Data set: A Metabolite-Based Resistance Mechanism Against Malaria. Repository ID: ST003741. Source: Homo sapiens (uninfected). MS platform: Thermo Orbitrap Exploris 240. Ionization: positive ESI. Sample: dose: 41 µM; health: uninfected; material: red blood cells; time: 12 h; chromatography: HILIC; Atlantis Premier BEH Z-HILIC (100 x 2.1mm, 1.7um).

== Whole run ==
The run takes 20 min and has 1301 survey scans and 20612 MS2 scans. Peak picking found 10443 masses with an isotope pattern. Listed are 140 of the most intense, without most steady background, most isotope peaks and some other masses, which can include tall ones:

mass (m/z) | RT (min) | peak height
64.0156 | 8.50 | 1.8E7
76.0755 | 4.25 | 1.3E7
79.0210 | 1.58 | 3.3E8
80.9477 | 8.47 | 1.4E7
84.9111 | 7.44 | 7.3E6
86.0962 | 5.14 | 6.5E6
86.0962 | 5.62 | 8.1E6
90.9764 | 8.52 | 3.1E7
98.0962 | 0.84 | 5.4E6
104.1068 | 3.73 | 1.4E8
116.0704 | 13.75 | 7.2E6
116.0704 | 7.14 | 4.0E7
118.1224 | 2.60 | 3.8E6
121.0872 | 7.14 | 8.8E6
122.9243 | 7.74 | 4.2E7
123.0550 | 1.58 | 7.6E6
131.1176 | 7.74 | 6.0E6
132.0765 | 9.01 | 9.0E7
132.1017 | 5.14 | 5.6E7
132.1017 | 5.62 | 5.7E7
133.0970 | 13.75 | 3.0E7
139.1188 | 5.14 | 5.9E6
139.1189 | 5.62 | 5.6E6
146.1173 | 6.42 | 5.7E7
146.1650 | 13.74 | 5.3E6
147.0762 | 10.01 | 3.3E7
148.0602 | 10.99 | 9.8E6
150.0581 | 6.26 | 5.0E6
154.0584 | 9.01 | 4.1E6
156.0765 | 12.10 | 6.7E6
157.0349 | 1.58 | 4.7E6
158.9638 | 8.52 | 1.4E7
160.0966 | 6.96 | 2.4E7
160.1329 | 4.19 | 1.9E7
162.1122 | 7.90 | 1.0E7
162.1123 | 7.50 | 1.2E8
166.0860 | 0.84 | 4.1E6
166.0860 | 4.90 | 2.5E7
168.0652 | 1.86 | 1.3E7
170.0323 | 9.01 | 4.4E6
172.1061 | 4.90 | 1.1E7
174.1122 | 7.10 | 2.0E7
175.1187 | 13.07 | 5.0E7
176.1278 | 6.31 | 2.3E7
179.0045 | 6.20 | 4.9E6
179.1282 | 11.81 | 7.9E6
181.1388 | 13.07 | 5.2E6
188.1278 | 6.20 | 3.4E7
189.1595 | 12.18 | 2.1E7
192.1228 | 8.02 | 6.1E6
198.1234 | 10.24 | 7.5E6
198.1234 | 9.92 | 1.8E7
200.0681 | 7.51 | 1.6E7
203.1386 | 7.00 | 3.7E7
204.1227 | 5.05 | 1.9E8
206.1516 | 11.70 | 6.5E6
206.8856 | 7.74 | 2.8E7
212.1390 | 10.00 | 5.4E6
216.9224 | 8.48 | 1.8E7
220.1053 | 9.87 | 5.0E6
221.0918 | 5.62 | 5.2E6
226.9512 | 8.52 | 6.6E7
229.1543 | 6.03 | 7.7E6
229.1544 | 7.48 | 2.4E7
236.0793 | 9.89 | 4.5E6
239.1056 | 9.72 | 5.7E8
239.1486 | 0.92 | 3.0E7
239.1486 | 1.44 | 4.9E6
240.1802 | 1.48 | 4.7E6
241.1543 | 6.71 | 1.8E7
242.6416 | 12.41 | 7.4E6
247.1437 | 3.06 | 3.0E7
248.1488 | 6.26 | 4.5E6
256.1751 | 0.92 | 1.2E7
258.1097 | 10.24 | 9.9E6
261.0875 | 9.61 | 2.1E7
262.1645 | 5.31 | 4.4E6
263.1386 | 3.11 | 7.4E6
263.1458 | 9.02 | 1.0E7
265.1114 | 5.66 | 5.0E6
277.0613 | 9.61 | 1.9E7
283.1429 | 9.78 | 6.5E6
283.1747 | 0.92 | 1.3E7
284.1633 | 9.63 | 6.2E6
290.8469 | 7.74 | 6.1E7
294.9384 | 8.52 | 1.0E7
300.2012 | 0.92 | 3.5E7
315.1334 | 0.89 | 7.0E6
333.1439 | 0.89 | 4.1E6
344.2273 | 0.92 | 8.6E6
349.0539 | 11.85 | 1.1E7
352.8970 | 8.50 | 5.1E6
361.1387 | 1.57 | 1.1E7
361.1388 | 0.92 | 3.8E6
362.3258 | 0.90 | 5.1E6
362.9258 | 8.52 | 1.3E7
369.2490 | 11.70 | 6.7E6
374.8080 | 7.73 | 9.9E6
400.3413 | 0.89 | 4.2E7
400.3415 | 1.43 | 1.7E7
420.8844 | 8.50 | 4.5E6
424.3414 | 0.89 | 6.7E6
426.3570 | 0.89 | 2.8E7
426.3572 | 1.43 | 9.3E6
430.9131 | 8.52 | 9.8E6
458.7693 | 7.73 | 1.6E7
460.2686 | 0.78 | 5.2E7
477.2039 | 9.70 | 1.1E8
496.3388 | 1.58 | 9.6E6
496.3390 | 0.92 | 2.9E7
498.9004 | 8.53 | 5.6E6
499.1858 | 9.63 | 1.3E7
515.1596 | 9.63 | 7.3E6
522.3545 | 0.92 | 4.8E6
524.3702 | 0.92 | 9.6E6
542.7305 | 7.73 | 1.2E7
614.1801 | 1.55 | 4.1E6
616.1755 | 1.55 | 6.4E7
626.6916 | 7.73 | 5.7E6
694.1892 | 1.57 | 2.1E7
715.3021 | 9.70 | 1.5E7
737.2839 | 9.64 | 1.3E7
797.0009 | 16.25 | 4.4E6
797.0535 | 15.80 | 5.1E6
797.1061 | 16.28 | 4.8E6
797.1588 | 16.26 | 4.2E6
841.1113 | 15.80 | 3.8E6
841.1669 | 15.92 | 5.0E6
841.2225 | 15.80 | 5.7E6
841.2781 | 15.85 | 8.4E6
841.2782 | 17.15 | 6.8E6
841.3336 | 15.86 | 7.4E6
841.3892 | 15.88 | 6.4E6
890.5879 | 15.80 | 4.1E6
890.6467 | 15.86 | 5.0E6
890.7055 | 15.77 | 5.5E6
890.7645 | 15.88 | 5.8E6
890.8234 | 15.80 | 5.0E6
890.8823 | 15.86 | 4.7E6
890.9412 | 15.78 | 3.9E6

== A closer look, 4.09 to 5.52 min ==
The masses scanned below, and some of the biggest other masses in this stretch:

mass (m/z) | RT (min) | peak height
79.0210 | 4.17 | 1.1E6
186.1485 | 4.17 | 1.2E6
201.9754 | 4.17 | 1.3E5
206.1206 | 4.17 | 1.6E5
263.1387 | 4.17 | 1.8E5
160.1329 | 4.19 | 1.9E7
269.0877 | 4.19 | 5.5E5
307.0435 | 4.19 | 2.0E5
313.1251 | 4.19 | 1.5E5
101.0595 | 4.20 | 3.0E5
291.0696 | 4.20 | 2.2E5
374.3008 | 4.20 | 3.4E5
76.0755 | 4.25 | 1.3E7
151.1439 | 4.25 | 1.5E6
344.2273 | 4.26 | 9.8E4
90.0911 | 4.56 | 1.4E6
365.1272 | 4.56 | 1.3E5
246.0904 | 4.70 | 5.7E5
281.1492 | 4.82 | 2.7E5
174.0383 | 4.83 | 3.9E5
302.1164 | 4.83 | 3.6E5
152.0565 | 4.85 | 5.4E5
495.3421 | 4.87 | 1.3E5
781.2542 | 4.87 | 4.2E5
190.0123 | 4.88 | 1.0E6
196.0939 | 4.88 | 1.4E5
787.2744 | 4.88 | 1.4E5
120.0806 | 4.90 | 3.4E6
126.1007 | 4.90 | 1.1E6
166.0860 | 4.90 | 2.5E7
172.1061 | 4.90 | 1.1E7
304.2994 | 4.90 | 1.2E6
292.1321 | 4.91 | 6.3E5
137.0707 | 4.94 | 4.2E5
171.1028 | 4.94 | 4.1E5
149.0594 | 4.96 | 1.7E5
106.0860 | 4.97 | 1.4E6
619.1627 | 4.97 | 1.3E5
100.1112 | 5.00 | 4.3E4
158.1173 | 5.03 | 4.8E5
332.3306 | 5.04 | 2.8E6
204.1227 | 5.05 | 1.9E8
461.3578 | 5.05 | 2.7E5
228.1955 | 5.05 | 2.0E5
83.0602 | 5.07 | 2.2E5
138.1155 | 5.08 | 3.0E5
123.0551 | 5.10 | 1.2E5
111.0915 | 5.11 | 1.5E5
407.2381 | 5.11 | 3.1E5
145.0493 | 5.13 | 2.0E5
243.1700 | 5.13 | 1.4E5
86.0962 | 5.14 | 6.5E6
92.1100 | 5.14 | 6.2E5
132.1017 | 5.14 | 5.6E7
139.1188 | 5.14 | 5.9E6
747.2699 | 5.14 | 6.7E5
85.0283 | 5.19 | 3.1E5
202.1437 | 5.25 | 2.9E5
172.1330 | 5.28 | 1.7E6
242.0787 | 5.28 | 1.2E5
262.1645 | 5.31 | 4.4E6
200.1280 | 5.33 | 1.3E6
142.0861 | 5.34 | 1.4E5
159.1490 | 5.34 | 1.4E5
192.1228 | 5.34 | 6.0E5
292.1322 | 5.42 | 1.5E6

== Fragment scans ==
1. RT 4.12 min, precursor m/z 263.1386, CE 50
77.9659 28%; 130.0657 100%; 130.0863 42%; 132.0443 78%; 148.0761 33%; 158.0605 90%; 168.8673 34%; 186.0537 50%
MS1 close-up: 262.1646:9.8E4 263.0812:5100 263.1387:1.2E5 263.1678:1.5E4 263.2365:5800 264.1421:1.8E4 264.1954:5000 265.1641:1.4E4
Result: Tentative composition C14H19N2O3+.
Chance of each structure for C14H18N2O3 [M+H]+: C[N+](C)(C)C(Cc1c[nH]c2ccc(O)cc12)C(=O)[O-], p=0.07 | 2-hydroxy-3-(1H-indol-4-yloxy)-N-propan-2-ylpropanamide, CC(C)NC(=O)C(O)COc1cccc2[nH]ccc12, p=0.03 | none of these, p=0.90
Assigned peaks: 158.0605 = C10H8NO+ | 148.0761 = C9H10NO+ | 132.0443 = C8H6NO+ | 130.0863 = C6H12NO2+ | 130.0657 = C9H8N+

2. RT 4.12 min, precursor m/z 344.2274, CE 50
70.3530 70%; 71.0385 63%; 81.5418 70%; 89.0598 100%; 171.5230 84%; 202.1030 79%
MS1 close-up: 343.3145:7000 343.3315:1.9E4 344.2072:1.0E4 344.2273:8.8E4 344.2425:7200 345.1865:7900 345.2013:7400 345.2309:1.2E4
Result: Tentatively heptaethylene glycol, OCCOCCOCCOCCOCCOCCOCCO (C14H30O8, [M+NH4]+). Much of the strong signal is not assigned to this ion.

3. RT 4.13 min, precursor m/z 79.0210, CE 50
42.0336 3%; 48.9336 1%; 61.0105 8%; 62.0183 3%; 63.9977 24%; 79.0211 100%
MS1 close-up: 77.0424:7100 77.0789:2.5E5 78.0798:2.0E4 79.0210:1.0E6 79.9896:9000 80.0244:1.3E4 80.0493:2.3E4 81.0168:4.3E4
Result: Dimethyl sulfoxide, C[S+](C)[O-]; C2H6OS, [M+H]+. No standard was run.
Chance of each structure for C2H6OS [M+H]+: Dimethyl sulfoxide, C[S+](C)[O-], p=0.90 | none of these, p=0.10
Assigned peaks: 79.0211 = C2H7OS+ precursor | 61.0105 = C2H5S+

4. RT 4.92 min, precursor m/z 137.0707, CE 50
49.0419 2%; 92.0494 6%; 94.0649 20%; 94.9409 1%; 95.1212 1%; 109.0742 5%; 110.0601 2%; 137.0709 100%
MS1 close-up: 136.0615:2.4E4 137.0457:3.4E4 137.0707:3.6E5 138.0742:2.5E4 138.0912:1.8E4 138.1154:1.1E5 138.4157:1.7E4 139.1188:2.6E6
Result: Ion formula C7H9N2O+; adduct and structure open.
Assigned peaks: 137.0709 = C7H9N2O+ precursor | 110.0601 = C6H8NO+ | 94.0649 = C6H8N+ | 92.0494 = C6H6N+

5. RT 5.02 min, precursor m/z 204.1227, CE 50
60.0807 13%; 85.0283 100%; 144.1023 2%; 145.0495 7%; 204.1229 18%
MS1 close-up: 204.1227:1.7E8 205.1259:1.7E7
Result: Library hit: Acetylcarnitine; C9H17NO4; [M+H]+; CC(=O)OC(CC(=O)[O-])C[N+](C)(C)C. Class: Lipids and lipid-like molecules > Fatty Acyls.
Assigned peaks: 204.1229 = C9H18NO4+ precursor | 145.0495 = C6H9O4+ | 144.1023 = C7H14NO2+ | 85.0283 = C4H5O2+ acylcarnitine marker | 60.0807 = C3H10N+ protonated trimethylamine

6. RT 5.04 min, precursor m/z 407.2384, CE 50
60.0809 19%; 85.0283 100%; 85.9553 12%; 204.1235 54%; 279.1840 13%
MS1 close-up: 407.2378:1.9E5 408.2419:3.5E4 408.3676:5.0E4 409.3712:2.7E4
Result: Elutes with scan 5, and together they fit one molecule, C9H17NO4, as [M+H]+ there and [2M+H]+ here. That would make the ion C18H35N2O8+.
Assigned peaks: 204.1235 = C9H18NO4+ | 85.0283 = C4H5O2+ | 60.0809 = C3H10N+

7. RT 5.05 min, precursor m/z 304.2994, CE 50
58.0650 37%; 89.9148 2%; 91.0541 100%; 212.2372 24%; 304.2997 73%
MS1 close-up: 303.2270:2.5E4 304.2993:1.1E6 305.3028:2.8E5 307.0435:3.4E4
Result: Ion formula C21H38N+; adduct and structure open. Likely class: Benzene and substituted derivatives.
Assigned peaks: 304.2997 = C21H38N+ precursor | 212.2372 = C14H30N+ | 91.0541 = C7H7+ | 58.0650 = C3H8N+

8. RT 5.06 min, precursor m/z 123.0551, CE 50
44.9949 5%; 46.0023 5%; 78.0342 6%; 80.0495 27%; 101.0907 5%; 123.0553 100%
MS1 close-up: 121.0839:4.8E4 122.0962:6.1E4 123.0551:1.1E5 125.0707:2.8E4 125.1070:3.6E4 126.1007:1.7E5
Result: Likely formula C6H6N2O ([M+H]+, ion C6H7N2O+).
Chance of each structure for C6H6N2O [M+H]+: Nicotinamide, NC(=O)c1cccnc1, p=0.37 | Isonicotinamide, NC(=O)c1ccncc1, p=0.07 | none of these, p=0.56
Assigned peaks: 123.0553 = C6H7N2O+ precursor | 80.0495 = C5H6N+ | 78.0342 = C5H4N+

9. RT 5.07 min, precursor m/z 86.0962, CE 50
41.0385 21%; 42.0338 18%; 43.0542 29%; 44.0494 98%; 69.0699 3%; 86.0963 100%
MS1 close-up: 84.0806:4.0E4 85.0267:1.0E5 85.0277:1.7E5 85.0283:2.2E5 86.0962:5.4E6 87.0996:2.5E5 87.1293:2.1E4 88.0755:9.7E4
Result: Ion formula C5H12N+; adduct and structure open. Possibly formed in the source.
Assigned peaks: 86.0963 = C5H12N+ precursor | 44.0494 = C2H6N+ | 43.0542 = C3H7+ | 42.0338 = C2H4N+ | 41.0385 = C3H5+

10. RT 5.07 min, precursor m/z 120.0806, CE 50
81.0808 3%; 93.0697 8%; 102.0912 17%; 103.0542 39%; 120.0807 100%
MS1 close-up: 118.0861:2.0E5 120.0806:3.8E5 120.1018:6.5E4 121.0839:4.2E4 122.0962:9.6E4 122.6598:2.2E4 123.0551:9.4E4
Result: Ion formula C8H10N+; adduct and structure open. Possibly formed in the source.
Assigned peaks: 120.0807 = C8H10N+ precursor | 103.0542 = C8H7+ | 93.0697 = C7H9+

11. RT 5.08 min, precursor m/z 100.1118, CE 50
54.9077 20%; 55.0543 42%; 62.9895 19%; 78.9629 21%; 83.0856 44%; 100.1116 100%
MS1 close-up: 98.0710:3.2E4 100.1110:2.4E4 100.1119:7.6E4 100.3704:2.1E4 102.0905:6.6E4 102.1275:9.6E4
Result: Ion formula C6H14N+; adduct and structure open. Likely class: Organonitrogen compounds.
Assigned peaks: 100.1116 = C6H14N+ precursor | 83.0856 = C6H11+ | 55.0543 = C4H7+

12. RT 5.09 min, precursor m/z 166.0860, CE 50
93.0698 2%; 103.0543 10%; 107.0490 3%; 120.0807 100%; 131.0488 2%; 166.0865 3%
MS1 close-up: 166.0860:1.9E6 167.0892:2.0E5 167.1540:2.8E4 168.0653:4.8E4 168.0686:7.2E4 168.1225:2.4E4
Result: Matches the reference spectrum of Phenylalanine. Formula C9H11NO2, ion [M+H]+, structure NC(Cc1ccccc1)C(=O)O. Compound class: Carboxylic acids and derivatives.
Assigned peaks: 166.0865 = C9H12NO2+ precursor | 131.0488 = C9H7O+ | 120.0807 = C8H10N+ | 107.0490 = C7H7O+ | 103.0543 = C8H7+ | 93.0698 = C7H9+

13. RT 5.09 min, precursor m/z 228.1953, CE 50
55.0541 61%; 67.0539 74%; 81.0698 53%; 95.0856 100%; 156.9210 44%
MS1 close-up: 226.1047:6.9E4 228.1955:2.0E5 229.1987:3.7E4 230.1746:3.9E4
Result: Ion formula C13H26NO2+; adduct and structure open.
Assigned peaks: 95.0856 = C7H11+ | 81.0698 = C6H9+ | 67.0539 = C5H7+ | 55.0541 = C4H7+

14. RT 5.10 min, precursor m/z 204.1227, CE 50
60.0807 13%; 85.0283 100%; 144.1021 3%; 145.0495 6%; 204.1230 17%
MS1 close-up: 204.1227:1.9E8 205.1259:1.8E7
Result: Ion formula C9H18NO4+; adduct and structure open. Likely class: Carboxylic acids and derivatives.
Assigned peaks: 204.1230 = C9H18NO4+ precursor | 145.0495 = C6H9O4+ | 85.0283 = C4H5O2+ | 60.0807 = C3H10N+

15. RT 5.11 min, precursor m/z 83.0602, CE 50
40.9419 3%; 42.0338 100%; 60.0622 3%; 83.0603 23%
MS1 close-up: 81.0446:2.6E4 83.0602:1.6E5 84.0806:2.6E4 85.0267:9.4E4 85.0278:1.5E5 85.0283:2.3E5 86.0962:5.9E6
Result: Ion formula C4H7N2+; adduct and structure open.
Assigned peaks: 83.0603 = C4H7N2+ precursor | 42.0338 = C2H4N+

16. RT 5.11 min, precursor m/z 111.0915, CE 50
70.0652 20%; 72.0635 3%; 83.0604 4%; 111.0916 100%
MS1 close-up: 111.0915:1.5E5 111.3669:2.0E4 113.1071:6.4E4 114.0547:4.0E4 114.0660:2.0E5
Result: Ion formula C6H11N2+; adduct and structure open.
Assigned peaks: 111.0916 = C6H11N2+ precursor | 83.0604 = C4H7N2+ | 70.0652 = C4H8N+

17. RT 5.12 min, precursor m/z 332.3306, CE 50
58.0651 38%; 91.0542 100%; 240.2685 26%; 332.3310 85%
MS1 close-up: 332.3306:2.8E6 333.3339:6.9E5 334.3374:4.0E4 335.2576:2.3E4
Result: Benzyl-dimethyl-tetradecylammonium, CCCCCCCCCCCCCC[N+](C)(C)Cc1ccccc1 or a close isomer (C23H42N, [M]+). Likely class: Benzene and substituted derivatives.
Assigned peaks: 332.3310 = C23H42N+ precursor | 240.2685 = C16H34N+ | 91.0542 = C7H7+ | 58.0651 = C3H8N+

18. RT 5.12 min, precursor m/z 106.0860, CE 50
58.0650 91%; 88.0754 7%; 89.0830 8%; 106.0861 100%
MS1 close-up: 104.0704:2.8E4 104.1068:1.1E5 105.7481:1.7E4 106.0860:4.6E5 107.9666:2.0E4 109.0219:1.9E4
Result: Likely formula C4H11NO2 ([M+H]+, ion C4H12NO2+).
Chance of each structure for C4H11NO2 [M+H]+: 2-hydroxy-N,N-dimethylethanamine oxide, C[N+](C)([O-])CCO, p=0.49 | none of these, p=0.51
Assigned peaks: 106.0861 = C4H12NO2+ precursor | 88.0754 = C4H10NO+ | 58.0650 = C3H8N+

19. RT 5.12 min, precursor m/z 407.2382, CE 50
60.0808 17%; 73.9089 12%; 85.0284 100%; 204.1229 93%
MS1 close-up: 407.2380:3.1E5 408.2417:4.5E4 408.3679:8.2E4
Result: Elutes with scan 5, and the two masses fit one molecule, C9H17NO4, as [M+H]+ there and [2M+H]+ here. The ion is then C18H35N2O8+.
Assigned peaks: 204.1229 = C9H18NO4+ | 85.0284 = C4H5O2+ | 60.0808 = C3H10N+

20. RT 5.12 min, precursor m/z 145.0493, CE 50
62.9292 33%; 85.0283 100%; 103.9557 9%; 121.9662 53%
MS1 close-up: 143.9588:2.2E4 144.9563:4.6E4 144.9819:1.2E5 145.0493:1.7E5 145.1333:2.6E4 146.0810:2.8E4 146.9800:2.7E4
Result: Ion formula C6H9O4+; adduct and structure open.
Assigned peaks: 85.0283 = C4H5O2+

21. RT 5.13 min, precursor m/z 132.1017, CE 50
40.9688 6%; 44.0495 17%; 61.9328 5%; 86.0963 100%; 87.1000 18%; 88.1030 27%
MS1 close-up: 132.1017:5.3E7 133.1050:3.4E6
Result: Likely formula C6H13NO2 ([M+H]+, ion C6H14NO2+). Likely class: Carboxylic acids and derivatives.
Chance of each structure for C6H13NO2 [M+H]+: Leucine, CC(C)CC(N)C(=O)O, p=0.36 | Isoleucine, CCC(C)C(N)C(=O)O, p=0.04 | none of these, p=0.60
Assigned peaks: 86.0963 = C5H12N+ | 44.0495 = C2H6N+

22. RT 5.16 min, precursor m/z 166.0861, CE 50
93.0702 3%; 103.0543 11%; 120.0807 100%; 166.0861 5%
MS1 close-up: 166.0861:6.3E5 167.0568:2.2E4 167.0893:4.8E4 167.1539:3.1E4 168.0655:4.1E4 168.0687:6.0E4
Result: Phenylalanine, NC(Cc1ccccc1)C(=O)O; C9H11NO2, [M+H]+. No standard was run. Likely class: Carboxylic acids and derivatives.
Chance of each structure for C9H11NO2 [M+H]+: Phenylalanine, NC(Cc1ccccc1)C(=O)O, p=0.94 | none of these, p=0.06
Assigned peaks: 166.0861 = C9H12NO2+ precursor | 120.0807 = C8H10N+ phenylalanine immonium | 103.0543 = C8H7+

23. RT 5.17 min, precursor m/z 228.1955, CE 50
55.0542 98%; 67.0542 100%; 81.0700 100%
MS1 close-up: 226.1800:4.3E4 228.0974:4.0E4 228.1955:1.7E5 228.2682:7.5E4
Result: Ion formula C13H26NO2+; adduct and structure open.
Assigned peaks: 81.0700 = C6H9+ | 67.0542 = C5H7+ | 55.0542 = C4H7+

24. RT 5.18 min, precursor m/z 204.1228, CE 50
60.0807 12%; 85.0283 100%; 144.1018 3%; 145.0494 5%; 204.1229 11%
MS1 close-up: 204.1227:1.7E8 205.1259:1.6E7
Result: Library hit: Acetylcarnitine; C9H17NO4; [M+H]+; C(C)(=O)OC(CC(=O)[O-])C[N+](C)(C)C. Belongs to Lipids and lipid-like molecules / Fatty Acyls.
Assigned peaks: 204.1229 = C9H18NO4+ precursor | 145.0494 = C6H9O4+ | 144.1018 = C7H14NO2+ | 85.0283 = C4H5O2+ acylcarnitine marker | 60.0807 = C3H10N+ protonated trimethylamine

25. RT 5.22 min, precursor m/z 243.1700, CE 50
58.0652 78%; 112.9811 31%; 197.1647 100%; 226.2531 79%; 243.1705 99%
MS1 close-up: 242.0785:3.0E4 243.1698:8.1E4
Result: Ion formula C12H23N2O3+; adduct and structure open. Likely class: Carboxylic acids and derivatives.
Assigned peaks: 243.1705 = C12H23N2O3+ precursor | 197.1647 = C11H21N2O+ | 58.0652 = C3H8N+

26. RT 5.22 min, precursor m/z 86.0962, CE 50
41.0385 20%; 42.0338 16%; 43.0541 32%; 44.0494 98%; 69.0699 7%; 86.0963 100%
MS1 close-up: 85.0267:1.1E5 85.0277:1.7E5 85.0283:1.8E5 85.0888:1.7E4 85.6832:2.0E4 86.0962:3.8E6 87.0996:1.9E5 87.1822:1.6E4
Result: Comes out with scan 21, whose fragments include this mass, so it may be a piece formed before the scan. From this scan alone: Ion formula C5H12N+; adduct and structure open. Possibly formed in the source.
Assigned peaks: 86.0963 = C5H12N+ precursor | 69.0699 = C5H9+ | 44.0494 = C2H6N+ | 43.0541 = C3H7+ | 42.0338 = C2H4N+ | 41.0385 = C3H5+

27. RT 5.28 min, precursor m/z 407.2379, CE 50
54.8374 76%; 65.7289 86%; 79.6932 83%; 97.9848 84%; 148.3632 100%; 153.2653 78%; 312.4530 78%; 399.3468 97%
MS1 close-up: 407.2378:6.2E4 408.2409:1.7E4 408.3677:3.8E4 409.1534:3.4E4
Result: This mass peaks at the same time as that of scan 5, and together they fit one molecule, C9H17NO4, as [M+H]+ there and [2M+H]+ here. So this ion is probably C18H35N2O8+.

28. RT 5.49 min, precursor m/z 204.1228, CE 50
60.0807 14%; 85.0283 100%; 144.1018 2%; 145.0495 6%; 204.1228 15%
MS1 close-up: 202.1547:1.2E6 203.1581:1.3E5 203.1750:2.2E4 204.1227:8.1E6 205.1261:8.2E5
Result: Ion formula C9H18NO4+; adduct and structure open. Likely class: Carboxylic acids and derivatives.
Assigned peaks: 204.1228 = C9H18NO4+ precursor | 145.0495 = C6H9O4+ | 85.0283 = C4H5O2+ | 60.0807 = C3H10N+

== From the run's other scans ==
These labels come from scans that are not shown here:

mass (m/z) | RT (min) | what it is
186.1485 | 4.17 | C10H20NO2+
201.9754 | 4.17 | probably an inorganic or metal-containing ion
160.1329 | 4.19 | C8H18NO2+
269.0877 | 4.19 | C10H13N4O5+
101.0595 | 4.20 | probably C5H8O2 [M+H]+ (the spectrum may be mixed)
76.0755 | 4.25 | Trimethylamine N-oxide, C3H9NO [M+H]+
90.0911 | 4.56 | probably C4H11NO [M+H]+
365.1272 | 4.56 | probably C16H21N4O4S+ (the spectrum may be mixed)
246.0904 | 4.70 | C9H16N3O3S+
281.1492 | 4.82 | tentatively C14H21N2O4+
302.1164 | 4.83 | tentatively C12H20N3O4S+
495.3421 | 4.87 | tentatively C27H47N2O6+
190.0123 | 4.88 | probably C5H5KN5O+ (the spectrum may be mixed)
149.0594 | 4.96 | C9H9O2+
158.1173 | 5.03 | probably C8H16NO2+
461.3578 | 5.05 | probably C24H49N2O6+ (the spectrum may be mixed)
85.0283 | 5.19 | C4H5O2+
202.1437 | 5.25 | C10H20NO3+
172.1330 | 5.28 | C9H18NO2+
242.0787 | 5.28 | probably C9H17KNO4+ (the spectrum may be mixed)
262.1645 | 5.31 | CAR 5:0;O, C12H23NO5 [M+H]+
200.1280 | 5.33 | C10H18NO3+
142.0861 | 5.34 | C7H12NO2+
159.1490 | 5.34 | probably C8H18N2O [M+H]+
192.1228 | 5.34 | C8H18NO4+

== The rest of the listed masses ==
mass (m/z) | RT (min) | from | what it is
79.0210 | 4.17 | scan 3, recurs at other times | Dimethyl sulfoxide, C2H6OS [M+H]+, usually a lab contaminant (perhaps background, or a peak's tail)
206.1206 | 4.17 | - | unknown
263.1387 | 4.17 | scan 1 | tentatively C14H19N2O3+
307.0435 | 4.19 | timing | probably [M+K]+ of the molecule that gives 269.0877 (C10H12N4O5)
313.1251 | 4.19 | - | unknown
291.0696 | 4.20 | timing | probably [M+Na]+ of the molecule that gives 269.0877 (C10H12N4O5)
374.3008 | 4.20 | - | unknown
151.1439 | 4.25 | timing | probably [2M+H]+ of the molecule that gives 76.0755 (Trimethylamine N-oxide)
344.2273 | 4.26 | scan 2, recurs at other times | tentatively heptaethylene glycol, C14H30O8 [M+NH4]+ (the spectrum may be mixed), usually a lab contaminant (perhaps background, or a peak's tail)
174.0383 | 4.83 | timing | probably [M+Na]+ of the molecule that gives 190.0123 (C5H5N5O)
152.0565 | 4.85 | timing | probably [M+H]+ of the molecule that gives 190.0123 (C5H5N5O)
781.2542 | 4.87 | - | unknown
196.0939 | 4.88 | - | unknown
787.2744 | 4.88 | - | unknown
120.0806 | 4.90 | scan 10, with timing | C8H10N+, probably an in-source fragment of the molecule that gives 166.0860 (putatively Phenylalanine)
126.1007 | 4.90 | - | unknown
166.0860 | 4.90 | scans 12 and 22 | putatively Phenylalanine, C9H11NO2 [M+H]+
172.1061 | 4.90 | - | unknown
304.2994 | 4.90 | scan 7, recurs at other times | C21H38N+ (perhaps background, or a peak's tail)
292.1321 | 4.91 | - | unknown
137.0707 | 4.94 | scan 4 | C7H9N2O+
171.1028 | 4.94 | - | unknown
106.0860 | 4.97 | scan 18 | probably C4H11NO2 [M+H]+
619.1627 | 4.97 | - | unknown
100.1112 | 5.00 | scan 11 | C6H14N+
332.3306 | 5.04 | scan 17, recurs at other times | Benzyl-dimethyl-tetradecylammonium or an isomer, C23H42N [M]+, usually a lab contaminant (perhaps background, or a peak's tail)
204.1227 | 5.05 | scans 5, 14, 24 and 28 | putatively Acetylcarnitine, C9H17NO4 [M+H]+
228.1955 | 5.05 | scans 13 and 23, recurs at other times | C13H26NO2+ (perhaps background, or a peak's tail)
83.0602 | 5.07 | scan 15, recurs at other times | C4H7N2+ (perhaps background, or a peak's tail)
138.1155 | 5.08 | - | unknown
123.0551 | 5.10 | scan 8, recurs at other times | probably C6H6N2O [M+H]+ (perhaps background, or a peak's tail)
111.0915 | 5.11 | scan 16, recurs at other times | C6H11N2+ (perhaps background, or a peak's tail)
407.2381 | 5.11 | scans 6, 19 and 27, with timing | probably [2M+H]+ of the molecule that gives 204.1227 (putatively Acetylcarnitine)
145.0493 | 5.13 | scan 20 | C6H9O4+
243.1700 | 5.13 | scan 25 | C12H23N2O3+
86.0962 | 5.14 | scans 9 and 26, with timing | C5H12N+, probably an in-source fragment of the molecule that gives 132.1017 (C6H13NO2)
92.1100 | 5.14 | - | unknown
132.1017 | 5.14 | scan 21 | probably C6H13NO2 [M+H]+
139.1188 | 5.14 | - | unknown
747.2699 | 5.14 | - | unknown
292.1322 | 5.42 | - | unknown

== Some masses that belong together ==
- At 4.19 min, 3 masses probably come from one molecule, C10H12N4O5: 269.0877 [M+H]+, 291.0696 [M+Na]+ and 307.0435 [M+K]+.
- At 4.25 min, 2 masses probably come from one molecule, Trimethylamine N-oxide (C3H9NO): 76.0755 [M+H]+ and 151.1439 [2M+H]+.
- At 4.88 min, 3 masses probably come from one molecule, C5H5N5O: 190.0123 [M+K]+, 152.0565 [M+H]+ and 174.0383 [M+Na]+.
- At 4.90 min, 2 masses probably come from one molecule, putatively Phenylalanine (C9H11NO2): 166.0860 [M+H]+ and 120.0806 fragment.
- At 5.05 min, 2 masses probably come from one molecule, putatively Acetylcarnitine (C9H17NO4): 204.1227 [M+H]+ and 407.2381 [2M+H]+.
- At 5.14 min, 2 masses probably come from one molecule, C6H13NO2: 132.1017 [M+H]+ and 86.0962 fragment.